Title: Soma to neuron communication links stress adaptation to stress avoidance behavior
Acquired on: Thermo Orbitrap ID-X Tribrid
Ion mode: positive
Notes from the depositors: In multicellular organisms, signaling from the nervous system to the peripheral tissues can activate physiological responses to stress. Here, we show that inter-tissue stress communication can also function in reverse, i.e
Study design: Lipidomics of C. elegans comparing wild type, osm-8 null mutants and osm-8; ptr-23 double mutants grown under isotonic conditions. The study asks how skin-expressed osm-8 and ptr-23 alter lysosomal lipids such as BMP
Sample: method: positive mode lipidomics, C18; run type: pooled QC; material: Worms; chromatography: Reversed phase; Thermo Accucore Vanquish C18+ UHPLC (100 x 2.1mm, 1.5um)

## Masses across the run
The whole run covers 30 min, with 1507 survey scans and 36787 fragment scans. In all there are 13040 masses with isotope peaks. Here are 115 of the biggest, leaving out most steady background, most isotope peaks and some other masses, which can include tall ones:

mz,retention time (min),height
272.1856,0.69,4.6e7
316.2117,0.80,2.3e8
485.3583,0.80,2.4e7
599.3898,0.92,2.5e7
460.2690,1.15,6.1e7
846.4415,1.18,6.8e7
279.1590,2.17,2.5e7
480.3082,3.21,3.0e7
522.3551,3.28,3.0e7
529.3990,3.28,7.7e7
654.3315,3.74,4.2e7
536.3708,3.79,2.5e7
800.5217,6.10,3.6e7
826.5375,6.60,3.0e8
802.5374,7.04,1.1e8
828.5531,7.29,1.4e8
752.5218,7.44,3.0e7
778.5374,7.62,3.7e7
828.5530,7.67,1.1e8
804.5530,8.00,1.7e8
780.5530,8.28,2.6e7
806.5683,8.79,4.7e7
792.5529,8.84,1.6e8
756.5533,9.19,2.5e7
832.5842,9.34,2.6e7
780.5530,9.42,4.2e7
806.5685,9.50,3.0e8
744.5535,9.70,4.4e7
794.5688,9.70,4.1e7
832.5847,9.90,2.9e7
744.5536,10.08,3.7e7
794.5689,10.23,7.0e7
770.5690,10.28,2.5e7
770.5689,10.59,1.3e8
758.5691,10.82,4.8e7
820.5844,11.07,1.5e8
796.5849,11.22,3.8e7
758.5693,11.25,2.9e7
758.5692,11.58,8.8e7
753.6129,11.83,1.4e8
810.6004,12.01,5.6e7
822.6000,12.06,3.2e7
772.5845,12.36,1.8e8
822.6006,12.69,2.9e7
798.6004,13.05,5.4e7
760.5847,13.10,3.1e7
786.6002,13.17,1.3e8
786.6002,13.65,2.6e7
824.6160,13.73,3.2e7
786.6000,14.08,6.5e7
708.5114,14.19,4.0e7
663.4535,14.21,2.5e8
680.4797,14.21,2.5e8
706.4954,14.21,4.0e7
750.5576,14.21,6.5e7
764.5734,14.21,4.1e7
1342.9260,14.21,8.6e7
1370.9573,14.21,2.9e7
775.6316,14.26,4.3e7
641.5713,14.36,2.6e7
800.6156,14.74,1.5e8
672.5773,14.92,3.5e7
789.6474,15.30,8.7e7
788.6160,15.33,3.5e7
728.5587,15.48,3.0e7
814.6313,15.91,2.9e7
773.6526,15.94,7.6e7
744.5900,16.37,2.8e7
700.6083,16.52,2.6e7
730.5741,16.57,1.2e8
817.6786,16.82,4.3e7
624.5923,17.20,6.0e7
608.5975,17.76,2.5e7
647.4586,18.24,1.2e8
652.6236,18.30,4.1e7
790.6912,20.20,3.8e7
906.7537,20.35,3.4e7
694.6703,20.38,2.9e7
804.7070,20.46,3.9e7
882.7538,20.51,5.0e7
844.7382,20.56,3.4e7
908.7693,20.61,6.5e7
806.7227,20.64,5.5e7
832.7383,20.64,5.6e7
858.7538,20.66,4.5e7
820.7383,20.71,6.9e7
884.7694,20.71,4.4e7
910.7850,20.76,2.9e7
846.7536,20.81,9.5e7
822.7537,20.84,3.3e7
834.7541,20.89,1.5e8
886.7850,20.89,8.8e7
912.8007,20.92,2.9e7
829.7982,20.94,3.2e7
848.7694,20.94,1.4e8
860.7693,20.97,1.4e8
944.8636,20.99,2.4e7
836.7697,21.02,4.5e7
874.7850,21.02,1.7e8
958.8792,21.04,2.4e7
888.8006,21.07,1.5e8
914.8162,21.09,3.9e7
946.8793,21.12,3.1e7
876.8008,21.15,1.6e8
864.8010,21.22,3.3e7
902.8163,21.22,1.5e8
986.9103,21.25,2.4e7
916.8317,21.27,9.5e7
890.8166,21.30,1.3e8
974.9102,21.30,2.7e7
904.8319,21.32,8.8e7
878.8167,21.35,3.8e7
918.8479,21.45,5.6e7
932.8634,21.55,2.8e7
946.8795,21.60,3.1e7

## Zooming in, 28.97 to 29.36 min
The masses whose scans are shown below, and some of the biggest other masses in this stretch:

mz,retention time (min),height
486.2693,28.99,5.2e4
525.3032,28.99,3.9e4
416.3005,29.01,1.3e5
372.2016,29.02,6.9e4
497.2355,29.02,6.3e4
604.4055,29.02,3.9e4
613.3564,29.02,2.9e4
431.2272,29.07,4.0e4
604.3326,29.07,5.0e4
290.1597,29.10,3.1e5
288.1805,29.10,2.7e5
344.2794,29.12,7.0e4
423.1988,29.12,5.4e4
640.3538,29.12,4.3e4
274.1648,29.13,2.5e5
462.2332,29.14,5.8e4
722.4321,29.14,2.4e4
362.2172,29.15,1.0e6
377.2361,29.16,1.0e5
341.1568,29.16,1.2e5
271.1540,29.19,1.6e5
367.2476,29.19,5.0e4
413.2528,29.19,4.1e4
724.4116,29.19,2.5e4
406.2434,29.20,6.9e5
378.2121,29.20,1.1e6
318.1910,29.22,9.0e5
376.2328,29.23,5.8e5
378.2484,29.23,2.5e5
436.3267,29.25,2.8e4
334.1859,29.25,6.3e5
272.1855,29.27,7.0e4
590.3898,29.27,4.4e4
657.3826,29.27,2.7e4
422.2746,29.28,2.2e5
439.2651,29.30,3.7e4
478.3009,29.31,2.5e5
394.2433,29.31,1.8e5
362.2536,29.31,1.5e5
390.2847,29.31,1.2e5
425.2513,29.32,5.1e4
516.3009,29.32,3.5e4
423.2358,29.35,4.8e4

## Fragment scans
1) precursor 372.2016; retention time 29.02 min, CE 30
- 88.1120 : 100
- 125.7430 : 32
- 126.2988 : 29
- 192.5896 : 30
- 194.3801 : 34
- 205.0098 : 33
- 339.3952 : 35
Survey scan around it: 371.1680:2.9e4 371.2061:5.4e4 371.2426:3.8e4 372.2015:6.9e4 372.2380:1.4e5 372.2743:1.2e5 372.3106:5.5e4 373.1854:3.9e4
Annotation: Tentative composition C18H30NO7+. This scan alone may not settle the call. Much of the strong signal is not assigned to this ion. The spectrum may be mixed.

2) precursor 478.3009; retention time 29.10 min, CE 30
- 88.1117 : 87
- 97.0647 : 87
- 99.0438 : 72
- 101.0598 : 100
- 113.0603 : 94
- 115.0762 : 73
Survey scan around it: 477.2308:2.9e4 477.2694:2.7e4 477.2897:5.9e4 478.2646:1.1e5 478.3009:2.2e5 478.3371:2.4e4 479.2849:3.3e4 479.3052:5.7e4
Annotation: Tentative composition C23H44NO9+. Another ion of the same compound would help confirm this.
Peaks: 113.0603 = C6H9O2+; 101.0598 = C5H9O2+; 99.0438 = C5H7O2+; 97.0647 = C6H9O+; 88.1117 = C5H14N+

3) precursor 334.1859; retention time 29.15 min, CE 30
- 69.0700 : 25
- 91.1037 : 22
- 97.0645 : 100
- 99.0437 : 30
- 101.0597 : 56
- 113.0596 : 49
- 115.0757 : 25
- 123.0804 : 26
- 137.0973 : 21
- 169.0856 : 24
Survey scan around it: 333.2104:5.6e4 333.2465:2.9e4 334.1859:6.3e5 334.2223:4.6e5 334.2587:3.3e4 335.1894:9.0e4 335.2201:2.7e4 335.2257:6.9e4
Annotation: Composition C15H28NO7+; not identified further.
Peaks: 169.0856 = C9H13O3+ (loss of C6H15NO4); 123.0804 = C8H11O+; 115.0757 = C6H11O2+; 113.0596 = C6H9O2+; 101.0597 = C5H9O2+; 99.0437 = C5H7O2+; 97.0645 = C6H9O+; 69.0700 = C5H9+

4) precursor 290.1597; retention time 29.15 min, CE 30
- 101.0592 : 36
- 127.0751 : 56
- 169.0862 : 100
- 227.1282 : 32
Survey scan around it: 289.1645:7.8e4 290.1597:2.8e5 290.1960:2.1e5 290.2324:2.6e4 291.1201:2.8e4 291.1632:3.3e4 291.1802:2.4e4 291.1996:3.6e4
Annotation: Composition C13H24NO6+; not identified further.
Peaks: 227.1282 = C12H19O4+ (loss of CH5NO2); 169.0862 = C9H13O3+ (loss of C4H11NO3); 127.0751 = C7H11O2+ (loss of C6H13NO4); 101.0592 = C5H9O2+ (loss of C8H15NO4)

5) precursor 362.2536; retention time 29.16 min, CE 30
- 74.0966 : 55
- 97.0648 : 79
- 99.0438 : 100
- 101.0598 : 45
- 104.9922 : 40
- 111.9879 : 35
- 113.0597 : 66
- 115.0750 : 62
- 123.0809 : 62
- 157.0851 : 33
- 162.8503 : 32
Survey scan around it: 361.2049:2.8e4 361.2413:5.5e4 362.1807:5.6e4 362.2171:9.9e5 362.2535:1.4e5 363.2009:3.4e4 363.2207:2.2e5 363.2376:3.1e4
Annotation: Composition C18H36NO6+; not identified further.
Peaks: 157.0851 = C8H13O3+; 123.0809 = C8H11O+; 115.0750 = C6H11O2+; 113.0597 = C6H9O2+; 101.0598 = C5H9O2+; 99.0438 = C5H7O2+; 97.0648 = C6H9O+; 74.0966 = C4H12N+

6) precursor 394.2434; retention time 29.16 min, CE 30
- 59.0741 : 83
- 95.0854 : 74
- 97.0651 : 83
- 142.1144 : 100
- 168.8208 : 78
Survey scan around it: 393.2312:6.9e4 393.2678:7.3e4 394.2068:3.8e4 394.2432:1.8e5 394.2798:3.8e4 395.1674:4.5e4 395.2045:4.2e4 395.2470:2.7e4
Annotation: Tentative composition C18H36NO8+. Another ion of the same compound would help confirm this.

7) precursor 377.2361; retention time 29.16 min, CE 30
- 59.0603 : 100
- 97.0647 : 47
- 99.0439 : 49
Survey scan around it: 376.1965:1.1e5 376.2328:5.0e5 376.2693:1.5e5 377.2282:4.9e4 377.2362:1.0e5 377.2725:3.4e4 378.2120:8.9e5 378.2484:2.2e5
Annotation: Tentative composition C18H34NO7+. The selected precursor is its M+1 isotope peak. The spectrum may be mixed.

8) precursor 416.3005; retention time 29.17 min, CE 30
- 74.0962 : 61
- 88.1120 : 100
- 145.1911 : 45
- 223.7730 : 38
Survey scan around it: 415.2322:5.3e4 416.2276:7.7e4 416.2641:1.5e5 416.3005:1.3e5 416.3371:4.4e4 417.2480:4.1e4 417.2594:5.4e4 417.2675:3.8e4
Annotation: Tentative composition C22H42NO6+. The spectrum may be mixed.
Peaks: 88.1120 = C5H14N+; 74.0962 = C4H12N+

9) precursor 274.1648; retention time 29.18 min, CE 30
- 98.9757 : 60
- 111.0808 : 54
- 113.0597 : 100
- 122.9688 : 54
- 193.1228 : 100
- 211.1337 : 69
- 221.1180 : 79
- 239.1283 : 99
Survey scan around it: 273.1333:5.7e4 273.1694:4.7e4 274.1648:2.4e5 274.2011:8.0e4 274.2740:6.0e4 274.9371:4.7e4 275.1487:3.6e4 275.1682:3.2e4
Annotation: Ion C13H24NO5+, likely [M+NH4]+ of C13H20O5; structure open.
Peaks: 239.1283 = C13H19O4+ (loss of H2O + NH3); 193.1228 = C12H17O2+; 113.0597 = C6H9O2+ (loss of C7H15NO3); 111.0808 = C7H11O+ (loss of C6H13NO4)

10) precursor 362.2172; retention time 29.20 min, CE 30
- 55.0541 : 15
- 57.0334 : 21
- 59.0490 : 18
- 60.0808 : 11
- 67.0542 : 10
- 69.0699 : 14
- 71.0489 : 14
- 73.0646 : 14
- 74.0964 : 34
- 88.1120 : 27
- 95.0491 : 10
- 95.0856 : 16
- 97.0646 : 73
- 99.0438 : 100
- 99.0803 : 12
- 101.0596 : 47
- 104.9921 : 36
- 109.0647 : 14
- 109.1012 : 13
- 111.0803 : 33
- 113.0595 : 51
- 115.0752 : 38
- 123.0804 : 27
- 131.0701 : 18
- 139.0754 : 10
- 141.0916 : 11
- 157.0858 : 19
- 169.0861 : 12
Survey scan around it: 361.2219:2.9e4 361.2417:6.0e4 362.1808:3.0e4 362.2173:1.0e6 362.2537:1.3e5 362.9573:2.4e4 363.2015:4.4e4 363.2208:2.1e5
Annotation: Tentative composition C17H32NO7+.
Peaks: 169.0861 = C9H13O3+ (loss of C8H19NO4); 157.0858 = C8H13O3+; 141.0916 = C8H13O2+; 139.0754 = C8H11O2+; 131.0701 = C6H11O3+; 123.0804 = C8H11O+; 115.0752 = C6H11O2+; 113.0595 = C6H9O2+; 111.0803 = C7H11O+; 109.1012 = C8H13+; 109.0647 = C7H9O+; 101.0596 = C5H9O2+; 99.0803 = C6H11O+; 99.0438 = C5H7O2+; 97.0646 = C6H9O+; 95.0856 = C7H11+; 95.0491 = C6H7O+; 88.1120 = C5H14N+; 74.0964 = C4H12N+; 73.0646 = C4H9O+; 71.0489 = C4H7O+; 69.0699 = C5H9+; 67.0542 = C5H7+; 60.0808 = C3H10N+; 59.0490 = C3H7O+; 57.0334 = C3H5O+; 55.0541 = C4H7+

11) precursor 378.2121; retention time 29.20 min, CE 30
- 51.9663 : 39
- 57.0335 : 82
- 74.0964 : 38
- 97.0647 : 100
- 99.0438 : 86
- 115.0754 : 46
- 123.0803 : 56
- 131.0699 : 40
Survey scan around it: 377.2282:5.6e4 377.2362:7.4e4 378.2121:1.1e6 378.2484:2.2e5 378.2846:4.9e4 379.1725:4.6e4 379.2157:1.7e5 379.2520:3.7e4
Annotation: Tentative composition C17H32NO8+.
Peaks: 131.0699 = C6H11O3+; 123.0803 = C8H11O+; 115.0754 = C6H11O2+; 99.0438 = C5H7O2+; 97.0647 = C6H9O+; 74.0964 = C4H12N+; 57.0335 = C3H5O+

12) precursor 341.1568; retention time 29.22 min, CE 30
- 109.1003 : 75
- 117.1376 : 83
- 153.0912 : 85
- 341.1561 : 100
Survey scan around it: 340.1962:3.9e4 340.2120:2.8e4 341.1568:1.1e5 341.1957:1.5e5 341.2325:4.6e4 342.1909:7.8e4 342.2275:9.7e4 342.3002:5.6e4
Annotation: Composition C15H26NaO7+; not identified further. Another ion of the same compound would help confirm this.
Peaks: 341.1561 = precursor; 153.0912 = C9H13O2+ (loss of C6H13NaO5); 109.1003 = C8H13+

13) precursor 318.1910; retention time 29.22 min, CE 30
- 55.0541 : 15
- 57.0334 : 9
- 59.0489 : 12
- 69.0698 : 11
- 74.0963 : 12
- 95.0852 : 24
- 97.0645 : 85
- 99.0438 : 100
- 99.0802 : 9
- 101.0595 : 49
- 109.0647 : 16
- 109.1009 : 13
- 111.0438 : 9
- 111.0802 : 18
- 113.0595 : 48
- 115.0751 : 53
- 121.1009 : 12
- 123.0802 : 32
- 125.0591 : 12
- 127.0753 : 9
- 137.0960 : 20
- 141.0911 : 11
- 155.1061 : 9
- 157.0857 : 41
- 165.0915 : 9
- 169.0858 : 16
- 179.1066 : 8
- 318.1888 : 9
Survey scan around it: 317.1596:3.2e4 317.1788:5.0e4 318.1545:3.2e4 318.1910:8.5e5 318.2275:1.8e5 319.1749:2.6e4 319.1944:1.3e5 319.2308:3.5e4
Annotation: Composition C15H28NO6+; not identified further.
Peaks: 318.1888 = precursor; 169.0858 = C9H13O3+ (loss of C6H15NO3); 165.0915 = C10H13O2+; 157.0857 = C8H13O3+ (loss of C7H15NO3); 155.1061 = C9H15O2+ (loss of C6H13NO4); 141.0911 = C8H13O2+ (loss of C7H15NO4); 137.0960 = C9H13O+ (loss of C6H15NO5); 127.0753 = C7H11O2+ (loss of C8H17NO4); 125.0591 = C7H9O2+ (loss of C8H19NO4); 123.0802 = C8H11O+ (loss of C7H17NO5); 121.1009 = C9H13+ (loss of C6H15NO6); 115.0751 = C6H11O2+; 113.0595 = C6H9O2+; 111.0802 = C7H11O+; 111.0438 = C6H7O2+; 109.1009 = C8H13+; 109.0647 = C7H9O+; 101.0595 = C5H9O2+; 99.0802 = C6H11O+; 99.0438 = C5H7O2+; 97.0645 = C6H9O+; 95.0852 = C7H11+; 69.0698 = C5H9+; 59.0489 = C3H7O+; 57.0334 = C3H5O+; 55.0541 = C4H7+

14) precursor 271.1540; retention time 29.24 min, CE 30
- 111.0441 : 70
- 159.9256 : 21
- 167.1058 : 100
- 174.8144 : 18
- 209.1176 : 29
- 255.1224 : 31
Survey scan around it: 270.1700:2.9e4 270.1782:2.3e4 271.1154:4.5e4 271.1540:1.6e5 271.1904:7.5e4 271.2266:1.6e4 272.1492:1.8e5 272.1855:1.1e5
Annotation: Composition C14H23O5+; not identified further. Another ion of the same compound would help confirm this.
Peaks: 255.1224 = C13H19O5+ (loss of CH4); 209.1176 = C12H17O3+ (loss of C2H6O2); 167.1058 = C10H15O2+ (loss of C4H8O3); 111.0441 = C6H7O2+ (loss of C8H16O3)

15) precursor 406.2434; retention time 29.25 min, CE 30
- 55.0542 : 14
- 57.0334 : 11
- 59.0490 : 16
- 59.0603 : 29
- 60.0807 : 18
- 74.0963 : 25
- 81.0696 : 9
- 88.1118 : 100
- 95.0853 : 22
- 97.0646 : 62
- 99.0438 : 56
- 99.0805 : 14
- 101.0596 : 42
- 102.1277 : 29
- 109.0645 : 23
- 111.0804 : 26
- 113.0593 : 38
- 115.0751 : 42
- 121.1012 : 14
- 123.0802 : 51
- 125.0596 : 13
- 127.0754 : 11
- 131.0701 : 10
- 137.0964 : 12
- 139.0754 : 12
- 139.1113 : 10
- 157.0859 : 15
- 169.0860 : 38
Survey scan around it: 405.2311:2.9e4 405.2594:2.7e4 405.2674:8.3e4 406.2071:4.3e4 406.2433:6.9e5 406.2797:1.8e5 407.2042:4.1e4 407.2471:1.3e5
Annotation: Tentative composition C19H36NO8+.
Peaks: 169.0860 = C9H13O3+; 157.0859 = C8H13O3+; 139.1113 = C9H15O+; 139.0754 = C8H11O2+; 137.0964 = C9H13O+; 131.0701 = C6H11O3+; 127.0754 = C7H11O2+; 125.0596 = C7H9O2+; 123.0802 = C8H11O+; 121.1012 = C9H13+; 115.0751 = C6H11O2+; 113.0593 = C6H9O2+; 111.0804 = C7H11O+; 109.0645 = C7H9O+; 101.0596 = C5H9O2+; 99.0805 = C6H11O+; 99.0438 = C5H7O2+; 97.0646 = C6H9O+; 95.0853 = C7H11+; 81.0696 = C6H9+; 59.0490 = C3H7O+; 57.0334 = C3H5O+; 55.0542 = C4H7+

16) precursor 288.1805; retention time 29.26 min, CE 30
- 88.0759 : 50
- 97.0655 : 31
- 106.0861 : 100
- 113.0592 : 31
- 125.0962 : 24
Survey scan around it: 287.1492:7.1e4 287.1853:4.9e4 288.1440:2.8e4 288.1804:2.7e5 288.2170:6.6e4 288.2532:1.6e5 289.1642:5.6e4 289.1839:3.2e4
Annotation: Composition C14H26NO5+; not identified further.
Peaks: 125.0962 = C8H13O+ (loss of C6H13NO4); 113.0592 = C6H9O2+ (loss of C8H17NO3); 106.0861 = C4H12NO2+ (loss of C10H14O3); 97.0655 = C6H9O+ (loss of C8H17NO4); 88.0759 = C4H10NO+

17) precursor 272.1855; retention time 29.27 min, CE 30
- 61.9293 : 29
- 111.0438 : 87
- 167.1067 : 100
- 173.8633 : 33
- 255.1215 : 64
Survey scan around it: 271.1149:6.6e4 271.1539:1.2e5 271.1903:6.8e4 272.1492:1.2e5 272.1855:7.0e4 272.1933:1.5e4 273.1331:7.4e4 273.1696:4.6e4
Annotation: Composition C14H26NO4+; not identified further.
Peaks: 167.1067 = C10H15O2+ (loss of C4H11NO2); 111.0438 = C6H7O2+ (loss of C8H19NO2)

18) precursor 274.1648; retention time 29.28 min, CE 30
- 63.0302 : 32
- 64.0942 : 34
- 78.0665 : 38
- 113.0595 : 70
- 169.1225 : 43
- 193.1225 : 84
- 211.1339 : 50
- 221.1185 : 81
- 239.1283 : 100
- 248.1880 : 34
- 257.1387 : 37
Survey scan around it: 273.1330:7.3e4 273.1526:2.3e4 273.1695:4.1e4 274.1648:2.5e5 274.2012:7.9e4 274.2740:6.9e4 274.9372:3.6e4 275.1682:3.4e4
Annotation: Ion C13H24NO5+, likely [M+NH4]+ of C13H20O5; structure open.

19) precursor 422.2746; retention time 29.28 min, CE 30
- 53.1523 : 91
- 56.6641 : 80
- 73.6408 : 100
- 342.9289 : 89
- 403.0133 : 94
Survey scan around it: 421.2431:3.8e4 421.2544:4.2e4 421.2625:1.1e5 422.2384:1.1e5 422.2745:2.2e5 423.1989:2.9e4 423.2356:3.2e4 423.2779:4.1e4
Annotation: Tentative composition C20H40NO8+. Another ion of the same compound would help confirm this. Much of the strong signal is not assigned to this ion.

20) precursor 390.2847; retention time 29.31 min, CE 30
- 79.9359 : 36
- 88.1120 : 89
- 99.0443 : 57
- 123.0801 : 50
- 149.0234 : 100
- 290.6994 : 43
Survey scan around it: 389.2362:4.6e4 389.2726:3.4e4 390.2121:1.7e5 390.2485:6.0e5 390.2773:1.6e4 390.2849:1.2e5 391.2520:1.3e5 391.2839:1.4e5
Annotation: Composition C20H40NO6+; not identified further. Another ion of the same compound would help confirm this.
Peaks: 149.0234 = C8H5O3+; 123.0801 = C8H11O+; 99.0443 = C5H7O2+; 88.1120 = C5H14N+

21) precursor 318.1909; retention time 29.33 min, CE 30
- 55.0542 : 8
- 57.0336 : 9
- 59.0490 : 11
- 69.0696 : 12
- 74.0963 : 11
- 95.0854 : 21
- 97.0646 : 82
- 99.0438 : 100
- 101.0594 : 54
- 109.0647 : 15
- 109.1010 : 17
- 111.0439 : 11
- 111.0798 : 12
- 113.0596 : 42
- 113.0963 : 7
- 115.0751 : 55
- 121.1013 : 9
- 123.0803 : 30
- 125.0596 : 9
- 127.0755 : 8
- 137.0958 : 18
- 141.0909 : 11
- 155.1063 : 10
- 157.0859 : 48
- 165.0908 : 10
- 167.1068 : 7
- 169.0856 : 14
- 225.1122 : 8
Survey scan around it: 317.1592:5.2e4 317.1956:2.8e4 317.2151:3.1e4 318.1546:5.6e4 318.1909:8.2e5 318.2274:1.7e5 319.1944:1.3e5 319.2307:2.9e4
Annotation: Composition C15H28NO6+; not identified further.
Peaks: 225.1122 = C12H17O4+; 169.0856 = C9H13O3+ (loss of C6H15NO3); 167.1068 = C10H15O2+ (loss of C5H13NO4); 165.0908 = C10H13O2+; 157.0859 = C8H13O3+ (loss of C7H15NO3); 155.1063 = C9H15O2+ (loss of C6H13NO4); 141.0909 = C8H13O2+ (loss of C7H15NO4); 137.0958 = C9H13O+ (loss of C6H15NO5); 127.0755 = C7H11O2+ (loss of C8H17NO4); 125.0596 = C7H9O2+ (loss of C8H19NO4); 123.0803 = C8H11O+ (loss of C7H17NO5); 121.1013 = C9H13+ (loss of C6H15NO6); 115.0751 = C6H11O2+; 113.0963 = C7H13O+; 113.0596 = C6H9O2+; 111.0798 = C7H11O+; 111.0439 = C6H7O2+; 109.1010 = C8H13+; 109.0647 = C7H9O+; 101.0594 = C5H9O2+; 99.0438 = C5H7O2+; 97.0646 = C6H9O+; 95.0854 = C7H11+; 69.0696 = C5H9+; 59.0490 = C3H7O+; 57.0336 = C3H5O+; 55.0542 = C4H7+

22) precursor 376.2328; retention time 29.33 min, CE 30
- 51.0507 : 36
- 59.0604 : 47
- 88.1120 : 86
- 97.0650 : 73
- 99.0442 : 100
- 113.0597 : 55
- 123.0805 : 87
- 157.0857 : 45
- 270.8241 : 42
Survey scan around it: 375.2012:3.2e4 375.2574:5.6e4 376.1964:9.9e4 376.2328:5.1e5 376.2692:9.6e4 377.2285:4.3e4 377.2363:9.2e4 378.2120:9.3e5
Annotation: Tentative composition C18H34NO7+.
Peaks: 157.0857 = C8H13O3+; 123.0805 = C8H11O+; 113.0597 = C6H9O2+; 99.0442 = C5H7O2+; 97.0650 = C6H9O+; 88.1120 = C5H14N+

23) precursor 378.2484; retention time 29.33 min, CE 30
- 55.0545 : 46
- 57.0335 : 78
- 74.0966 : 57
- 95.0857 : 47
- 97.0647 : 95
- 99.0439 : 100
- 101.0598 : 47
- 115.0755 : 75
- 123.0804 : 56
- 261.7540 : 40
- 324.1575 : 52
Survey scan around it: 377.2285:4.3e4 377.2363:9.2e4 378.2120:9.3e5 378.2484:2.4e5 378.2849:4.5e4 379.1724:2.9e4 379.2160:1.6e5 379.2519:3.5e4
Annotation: Composition C18H36NO7+; not identified further.
Peaks: 123.0804 = C8H11O+; 115.0755 = C6H11O2+; 101.0598 = C5H9O2+; 99.0439 = C5H7O2+; 97.0647 = C6H9O+; 95.0857 = C7H11+; 57.0335 = C3H5O+; 55.0545 = C4H7+

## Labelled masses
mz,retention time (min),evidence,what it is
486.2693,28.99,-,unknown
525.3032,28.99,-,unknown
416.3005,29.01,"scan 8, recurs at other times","tentatively C22H42NO6+ (the spectrum may be mixed) (perhaps background, or a peak's tail)"
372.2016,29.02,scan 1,tentatively C18H30NO7+ (the spectrum may be mixed)
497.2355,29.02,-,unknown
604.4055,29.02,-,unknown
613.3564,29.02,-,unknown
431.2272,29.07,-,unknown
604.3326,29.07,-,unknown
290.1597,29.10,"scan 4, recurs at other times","C13H24NO6+ (perhaps background, or a peak's tail)"
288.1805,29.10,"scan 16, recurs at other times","C14H26NO5+ (perhaps background, or a peak's tail)"
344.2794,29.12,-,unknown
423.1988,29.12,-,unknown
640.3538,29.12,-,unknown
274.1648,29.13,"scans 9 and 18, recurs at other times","probably C13H20O5 [M+NH4]+ (perhaps background, or a peak's tail)"
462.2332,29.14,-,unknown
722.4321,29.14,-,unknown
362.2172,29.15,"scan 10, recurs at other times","tentatively C17H32NO7+ (perhaps background, or a peak's tail)"
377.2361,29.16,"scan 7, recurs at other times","perhaps an isotope peak of C18H34NO7+ (perhaps background, or a peak's tail)"
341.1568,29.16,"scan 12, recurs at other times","probably C15H26NaO7+ (perhaps background, or a peak's tail)"
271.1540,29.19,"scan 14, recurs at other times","probably C14H23O5+ (perhaps background, or a peak's tail)"
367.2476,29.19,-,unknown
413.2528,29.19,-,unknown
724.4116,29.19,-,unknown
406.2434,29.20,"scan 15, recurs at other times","tentatively C19H36NO8+ (perhaps background, or a peak's tail)"
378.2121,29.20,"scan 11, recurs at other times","tentatively C17H32NO8+ (perhaps background, or a peak's tail)"
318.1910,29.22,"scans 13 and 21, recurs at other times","C15H28NO6+ (perhaps background, or a peak's tail)"
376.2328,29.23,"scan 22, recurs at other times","tentatively C18H34NO7+ (perhaps background, or a peak's tail)"
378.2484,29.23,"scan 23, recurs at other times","C18H36NO7+ (perhaps background, or a peak's tail)"
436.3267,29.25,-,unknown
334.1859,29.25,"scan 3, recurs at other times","C15H28NO7+ (perhaps background, or a peak's tail)"
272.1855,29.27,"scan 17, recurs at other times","C14H26NO4+ (perhaps background, or a peak's tail)"
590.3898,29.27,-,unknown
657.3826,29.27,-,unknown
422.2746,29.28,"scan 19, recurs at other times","tentatively C20H40NO8+ (the spectrum may be mixed) (perhaps background, or a peak's tail)"
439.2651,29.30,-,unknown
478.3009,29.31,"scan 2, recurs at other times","tentatively C23H44NO9+ (perhaps background, or a peak's tail)"
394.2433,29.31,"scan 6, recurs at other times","tentatively C18H36NO8+ (perhaps background, or a peak's tail)"
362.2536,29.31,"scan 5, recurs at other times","C18H36NO6+ (perhaps background, or a peak's tail)"
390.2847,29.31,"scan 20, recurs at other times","probably C20H40NO6+ (perhaps background, or a peak's tail)"
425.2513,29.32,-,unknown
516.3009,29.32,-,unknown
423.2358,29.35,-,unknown